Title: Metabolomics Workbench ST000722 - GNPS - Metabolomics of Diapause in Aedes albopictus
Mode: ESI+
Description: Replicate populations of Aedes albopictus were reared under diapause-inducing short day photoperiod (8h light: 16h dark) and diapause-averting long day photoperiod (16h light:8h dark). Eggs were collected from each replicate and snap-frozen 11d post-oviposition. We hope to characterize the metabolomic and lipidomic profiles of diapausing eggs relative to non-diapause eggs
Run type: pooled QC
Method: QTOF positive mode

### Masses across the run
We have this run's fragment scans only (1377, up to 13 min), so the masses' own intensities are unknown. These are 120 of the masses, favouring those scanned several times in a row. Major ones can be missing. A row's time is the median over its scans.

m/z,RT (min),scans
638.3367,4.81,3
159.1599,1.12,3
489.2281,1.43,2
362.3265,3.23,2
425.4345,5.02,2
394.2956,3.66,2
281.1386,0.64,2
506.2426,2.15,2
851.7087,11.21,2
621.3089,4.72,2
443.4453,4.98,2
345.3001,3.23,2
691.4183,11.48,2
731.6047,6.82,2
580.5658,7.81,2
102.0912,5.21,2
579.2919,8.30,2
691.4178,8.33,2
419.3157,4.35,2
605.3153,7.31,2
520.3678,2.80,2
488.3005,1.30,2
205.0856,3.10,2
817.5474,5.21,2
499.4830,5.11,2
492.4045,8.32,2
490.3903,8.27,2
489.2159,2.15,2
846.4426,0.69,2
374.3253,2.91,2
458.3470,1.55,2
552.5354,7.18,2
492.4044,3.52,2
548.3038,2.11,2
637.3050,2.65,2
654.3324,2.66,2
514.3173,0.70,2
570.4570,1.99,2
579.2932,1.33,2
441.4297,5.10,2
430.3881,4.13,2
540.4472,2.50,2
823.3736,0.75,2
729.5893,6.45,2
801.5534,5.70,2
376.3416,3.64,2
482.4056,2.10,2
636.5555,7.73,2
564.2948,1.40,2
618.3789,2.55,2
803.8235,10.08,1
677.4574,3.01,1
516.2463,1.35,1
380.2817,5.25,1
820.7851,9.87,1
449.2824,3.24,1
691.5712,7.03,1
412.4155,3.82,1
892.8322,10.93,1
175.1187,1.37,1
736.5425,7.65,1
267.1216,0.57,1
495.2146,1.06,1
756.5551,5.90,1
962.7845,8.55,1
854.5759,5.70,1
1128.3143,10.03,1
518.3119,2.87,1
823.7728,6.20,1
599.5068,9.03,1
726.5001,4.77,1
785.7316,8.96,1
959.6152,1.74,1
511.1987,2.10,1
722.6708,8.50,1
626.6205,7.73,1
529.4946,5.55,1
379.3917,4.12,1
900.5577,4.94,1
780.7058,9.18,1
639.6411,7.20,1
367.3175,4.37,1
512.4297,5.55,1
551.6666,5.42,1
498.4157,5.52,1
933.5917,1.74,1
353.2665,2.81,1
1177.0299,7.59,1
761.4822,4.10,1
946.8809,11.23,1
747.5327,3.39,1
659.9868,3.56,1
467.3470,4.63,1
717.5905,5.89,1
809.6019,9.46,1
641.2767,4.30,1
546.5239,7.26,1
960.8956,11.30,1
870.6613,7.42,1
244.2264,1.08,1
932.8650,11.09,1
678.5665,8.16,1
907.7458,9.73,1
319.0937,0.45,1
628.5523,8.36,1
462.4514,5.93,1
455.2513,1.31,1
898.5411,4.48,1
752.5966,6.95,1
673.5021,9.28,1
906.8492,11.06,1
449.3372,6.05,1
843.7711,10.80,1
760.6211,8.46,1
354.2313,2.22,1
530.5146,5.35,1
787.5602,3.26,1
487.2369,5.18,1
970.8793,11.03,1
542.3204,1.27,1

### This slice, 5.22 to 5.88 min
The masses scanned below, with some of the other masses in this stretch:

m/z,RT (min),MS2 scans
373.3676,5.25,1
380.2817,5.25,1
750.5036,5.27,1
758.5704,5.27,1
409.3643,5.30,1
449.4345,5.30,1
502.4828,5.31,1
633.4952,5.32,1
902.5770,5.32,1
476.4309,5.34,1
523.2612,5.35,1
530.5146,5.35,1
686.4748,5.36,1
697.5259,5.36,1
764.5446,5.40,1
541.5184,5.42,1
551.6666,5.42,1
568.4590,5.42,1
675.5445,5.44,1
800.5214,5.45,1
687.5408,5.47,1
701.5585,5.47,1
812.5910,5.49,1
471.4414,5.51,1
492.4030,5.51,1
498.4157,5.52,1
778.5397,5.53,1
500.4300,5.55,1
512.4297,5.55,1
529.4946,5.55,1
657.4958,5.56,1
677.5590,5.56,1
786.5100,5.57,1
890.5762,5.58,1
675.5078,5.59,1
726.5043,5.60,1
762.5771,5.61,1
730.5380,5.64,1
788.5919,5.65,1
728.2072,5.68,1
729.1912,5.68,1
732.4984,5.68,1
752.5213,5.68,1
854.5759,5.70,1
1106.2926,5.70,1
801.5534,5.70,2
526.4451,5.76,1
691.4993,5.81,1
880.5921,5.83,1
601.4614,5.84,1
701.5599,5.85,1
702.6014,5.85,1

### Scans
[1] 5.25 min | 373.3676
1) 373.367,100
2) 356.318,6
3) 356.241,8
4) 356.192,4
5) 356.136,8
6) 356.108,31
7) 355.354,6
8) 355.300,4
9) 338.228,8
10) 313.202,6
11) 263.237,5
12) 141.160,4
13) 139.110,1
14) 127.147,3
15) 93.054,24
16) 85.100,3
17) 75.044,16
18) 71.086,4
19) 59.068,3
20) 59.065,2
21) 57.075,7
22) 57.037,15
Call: Best ion formula, uncertain: C23H49O3+.

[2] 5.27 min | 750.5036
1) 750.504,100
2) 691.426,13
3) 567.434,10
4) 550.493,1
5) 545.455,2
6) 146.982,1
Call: Composition C40H74NNaO8P+; not identified further.

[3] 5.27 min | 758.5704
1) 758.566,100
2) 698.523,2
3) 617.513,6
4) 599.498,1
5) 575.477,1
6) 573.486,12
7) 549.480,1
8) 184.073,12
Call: phosphatidylcholine; PC 34:2; C42H80NO8P; [M+H]+.
Annotated peaks: 184.073 C5H15NO4P+; 573.486 C37H65O4+; 575.477 C33H68O5P+; 617.513 C39H69O5+; 698.523 C40H75O7P+•; 758.566 precursor

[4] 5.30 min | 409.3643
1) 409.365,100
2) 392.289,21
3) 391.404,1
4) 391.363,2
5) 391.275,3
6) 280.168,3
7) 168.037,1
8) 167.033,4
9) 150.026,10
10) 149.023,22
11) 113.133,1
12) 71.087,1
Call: Best ion formula, uncertain: C24H50NaO3+. Another ion of the same compound would help confirm this.

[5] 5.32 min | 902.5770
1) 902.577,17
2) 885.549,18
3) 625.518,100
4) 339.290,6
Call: C47H85NO13P+; most likely C47H81O13P as [M+NH4]+. No structure assigned. Estimated probability 1.00.
Annotated peaks: 339.290 C21H39O3+; 885.549 C47H82O13P+ loss of NH3; 902.577 precursor

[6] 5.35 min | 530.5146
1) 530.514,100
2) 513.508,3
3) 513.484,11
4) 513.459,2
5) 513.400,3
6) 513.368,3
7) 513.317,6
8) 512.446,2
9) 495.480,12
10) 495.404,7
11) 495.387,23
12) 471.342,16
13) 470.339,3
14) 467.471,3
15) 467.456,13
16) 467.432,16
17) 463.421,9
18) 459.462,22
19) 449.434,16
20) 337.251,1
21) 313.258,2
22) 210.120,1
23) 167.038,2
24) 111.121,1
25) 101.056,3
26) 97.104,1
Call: Best ion formula, uncertain: C32H68NO4+.

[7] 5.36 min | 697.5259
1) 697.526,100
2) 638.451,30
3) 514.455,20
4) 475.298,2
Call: Lipid SM 32:1;O2 (C37H75N2O6P, [M+Na]+); chains and positions are not fixed. Estimated probability 0.95.
Annotated peaks: 638.451 C34H66NNaO6P+ loss of C3H9N; 697.526 precursor

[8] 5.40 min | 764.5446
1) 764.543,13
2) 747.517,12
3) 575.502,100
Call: C40H79NO10P+; most likely C40H75O10P as [M+NH4]+. No structure assigned. Estimated probability 0.98.
Annotated peaks: 575.502 C37H67O4+; 747.517 C40H76O10P+ loss of NH3; 764.543 precursor

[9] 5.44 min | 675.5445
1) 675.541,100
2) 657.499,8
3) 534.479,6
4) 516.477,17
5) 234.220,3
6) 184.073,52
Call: Appears at about the same time as scan 7, and the two masses fit one molecule, C37H75N2O6P, as [M+Na]+ there and [M+H]+ here. Level 3: SM 32:1;O2 | C37H75N2O6P | [M+H]+. Only the total of carbons and double bonds is known.
Annotated peaks: 184.073 C5H15NO4P+; 234.220 C16H28N+; 516.477 C34H62NO2+; 675.541 precursor

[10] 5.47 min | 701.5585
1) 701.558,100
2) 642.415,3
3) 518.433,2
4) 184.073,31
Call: SM 34:2;O2, C39H77N2O6P, [M+H]+; sphingomyelin by its class-specific fragments.
Annotated peaks: 184.073 C5H15NO4P+; 518.433 C29H61NO4P+; 701.558 precursor

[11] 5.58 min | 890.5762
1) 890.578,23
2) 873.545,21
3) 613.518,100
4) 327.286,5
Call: C46H85NO13P+; most likely C46H81O13P as [M+NH4]+. No structure assigned. Estimated probability 0.99.
Annotated peaks: 613.518 C40H69O4+; 873.545 C46H82O13P+ loss of NH3; 890.578 precursor

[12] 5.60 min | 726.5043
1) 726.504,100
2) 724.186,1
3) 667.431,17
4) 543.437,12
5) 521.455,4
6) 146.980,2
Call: Lipid PC 30:1 (C38H74NO8P, [M+Na]+); chains and positions are not fixed. Estimated probability 0.98.
Annotated peaks: 543.437 C33H60NaO4+; 667.431 C35H65NaO8P+ loss of C3H9N; 726.504 precursor

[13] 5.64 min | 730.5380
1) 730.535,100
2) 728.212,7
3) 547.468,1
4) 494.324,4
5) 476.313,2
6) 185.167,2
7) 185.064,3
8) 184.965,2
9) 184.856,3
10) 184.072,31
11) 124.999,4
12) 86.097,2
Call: Fragments are those of a phosphatidylcholine. Mass fits PC 32:2, C40H76NO8P, as [M+H]+.
Annotated peaks: 86.097 C5H12N+; 124.999 C2H6O4P+; 476.313 C24H47NO6P+; 494.324 C24H49NO7P+; 730.535 precursor

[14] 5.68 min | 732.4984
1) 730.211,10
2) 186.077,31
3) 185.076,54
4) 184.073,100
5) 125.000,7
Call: Level 3: PC O-34:8 | C42H70NO7P | [M+H]+.
Annotated peaks: 125.000 C2H6O4P+; 184.073 C5H15NO4P+

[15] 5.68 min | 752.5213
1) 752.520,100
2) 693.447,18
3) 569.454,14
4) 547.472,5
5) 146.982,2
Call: Comes out with scan 13, and the two masses fit one molecule, C40H76NO8P, as [M+H]+ there and [M+Na]+ here. That would make the ion C40H76NNaO8P+.
Annotated peaks: 146.982 C2H5NaO4P+; 693.447 C37H67NaO8P+ loss of C3H9N; 752.520 precursor

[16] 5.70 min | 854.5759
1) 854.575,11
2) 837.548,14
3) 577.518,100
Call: C43H85NO13P+; most likely C43H81O13P as [M+NH4]+. No structure assigned. Estimated probability 1.00.
Annotated peaks: 577.518 C37H69O4+; 837.548 C43H82O13P+ loss of NH3; 854.575 precursor

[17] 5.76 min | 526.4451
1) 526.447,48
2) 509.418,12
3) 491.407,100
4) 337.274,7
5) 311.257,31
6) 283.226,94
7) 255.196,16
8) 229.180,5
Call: Lipid: DG 28:2 (C31H56O5, [M+NH4]+).
Annotated peaks: 229.180 C13H25O3+; 255.196 C15H27O3+; 283.226 C17H31O3+; 311.257 C19H35O3+; 337.274 C21H37O3+; 491.407 C31H55O4+ loss of H2O + NH3; 509.418 C31H57O5+ loss of NH3; 526.447 precursor

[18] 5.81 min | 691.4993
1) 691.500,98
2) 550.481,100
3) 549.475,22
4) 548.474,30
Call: Losses from the precursor: C2H8NO4P to 550.481. Ranked ion formulas (unconfirmed): C36H72N2O8P+ 0.13.

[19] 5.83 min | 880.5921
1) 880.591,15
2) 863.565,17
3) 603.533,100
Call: C45H87NO13P+; most likely C45H83O13P as [M+NH4]+. No structure assigned. Estimated probability 1.00.
Annotated peaks: 603.533 C39H71O4+; 863.565 C45H84O13P+ loss of NH3; 880.591 precursor

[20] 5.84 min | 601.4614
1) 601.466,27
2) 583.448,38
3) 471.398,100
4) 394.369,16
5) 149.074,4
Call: C33H65N2O5S+; most likely C33H64N2O5S as [M+H]+. No structure assigned. Estimated probability 0.99.
Candidates for C33H64N2O5S [M+H]+, with the chance of each: CCCCCCCCCCCCCCCCCCCCCC(=O)SCCNC(=O)CCNC(=O)C(O)C(C)(C)CO (in silico): 0.19; not listed: 0.81
Annotated peaks: 149.074 C5H13N2OS+; 394.369 C25H48NO2+; 471.398 C27H55N2O2S+; 583.448 C33H63N2O4S+ loss of H2O; 601.466 precursor

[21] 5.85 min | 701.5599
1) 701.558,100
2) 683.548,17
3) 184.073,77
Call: Level 3: SM 34:2;O2 | C39H77N2O6P | [M+H]+.
Annotated peaks: 184.073 C5H15NO4P+; 683.548 C39H76N2O5P+ loss of H2O; 701.558 precursor

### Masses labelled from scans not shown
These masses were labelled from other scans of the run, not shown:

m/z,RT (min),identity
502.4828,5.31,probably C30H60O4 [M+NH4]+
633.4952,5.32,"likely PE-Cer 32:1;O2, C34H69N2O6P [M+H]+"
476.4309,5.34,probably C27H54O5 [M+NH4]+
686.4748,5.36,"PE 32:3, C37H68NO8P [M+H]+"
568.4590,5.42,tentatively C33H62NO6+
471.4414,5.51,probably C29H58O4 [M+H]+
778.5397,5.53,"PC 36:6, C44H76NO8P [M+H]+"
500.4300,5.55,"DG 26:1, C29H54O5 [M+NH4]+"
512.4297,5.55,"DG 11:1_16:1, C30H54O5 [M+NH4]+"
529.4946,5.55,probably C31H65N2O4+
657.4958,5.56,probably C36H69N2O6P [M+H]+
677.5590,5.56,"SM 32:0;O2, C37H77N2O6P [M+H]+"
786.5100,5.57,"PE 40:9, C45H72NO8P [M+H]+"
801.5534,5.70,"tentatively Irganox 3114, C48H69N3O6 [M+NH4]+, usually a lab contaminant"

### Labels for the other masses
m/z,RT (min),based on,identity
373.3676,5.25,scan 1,tentatively C23H49O3+
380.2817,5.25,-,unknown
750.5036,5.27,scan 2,probably C40H74NNaO8P+
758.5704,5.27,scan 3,"PC 34:2, C42H80NO8P [M+H]+"
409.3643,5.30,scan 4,tentatively C24H50NaO3+
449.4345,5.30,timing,probably [M+H-2H2O]+ of the molecule that gives 502.4828 (C30H60O4)
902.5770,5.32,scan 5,probably C47H81O13P [M+NH4]+
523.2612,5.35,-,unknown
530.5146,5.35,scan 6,tentatively C32H68NO4+
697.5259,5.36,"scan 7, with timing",probably [M+Na]+ of the molecule that gives 675.5445 (SM 32:1;O2)
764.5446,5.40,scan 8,probably C40H75O10P [M+NH4]+
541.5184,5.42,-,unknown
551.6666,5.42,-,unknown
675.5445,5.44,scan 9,"SM 32:1;O2, C37H75N2O6P [M+H]+"
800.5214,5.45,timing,probably [M+Na]+ of the molecule that gives 778.5397 (PC 36:6)
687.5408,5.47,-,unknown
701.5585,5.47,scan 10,"SM 34:2;O2, C39H77N2O6P [M+H]+"
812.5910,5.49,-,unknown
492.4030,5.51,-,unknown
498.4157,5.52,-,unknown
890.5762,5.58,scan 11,probably C46H81O13P [M+NH4]+
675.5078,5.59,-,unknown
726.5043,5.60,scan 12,"PC 30:1, C38H74NO8P [M+Na]+"
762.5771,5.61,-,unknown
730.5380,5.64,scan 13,"PC 32:2, C40H76NO8P [M+H]+"
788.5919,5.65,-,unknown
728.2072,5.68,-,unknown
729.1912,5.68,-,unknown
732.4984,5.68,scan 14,"PC O-34:8, C42H70NO7P [M+H]+"
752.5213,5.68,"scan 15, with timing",probably [M+Na]+ of the molecule that gives 730.5380 (PC 32:2)
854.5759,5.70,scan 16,probably C43H81O13P [M+NH4]+
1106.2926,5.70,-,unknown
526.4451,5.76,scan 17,"DG 28:2, C31H56O5 [M+NH4]+"
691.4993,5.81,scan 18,unknown
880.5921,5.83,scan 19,probably C45H83O13P [M+NH4]+
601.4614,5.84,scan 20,probably C33H64N2O5S [M+H]+
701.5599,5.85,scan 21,"SM 34:2;O2, C39H77N2O6P [M+H]+"
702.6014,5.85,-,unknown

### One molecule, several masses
- At 5.31 min, 2 masses probably come from one molecule, C30H60O4: 502.4828 [M+NH4]+ and 449.4345 [M+H-2H2O]+.
- At 5.44 min, 2 masses probably come from one molecule, SM 32:1;O2 (C37H75N2O6P): 675.5445 [M+H]+ and 697.5259 [M+Na]+.
- At 5.53 min, 2 masses probably come from one molecule, PC 36:6 (C44H76NO8P): 778.5397 [M+H]+ and 800.5214 [M+Na]+.
- At 5.64 min, 2 masses probably come from one molecule, PC 32:2 (C40H76NO8P): 730.5380 [M+H]+ and 752.5213 [M+Na]+.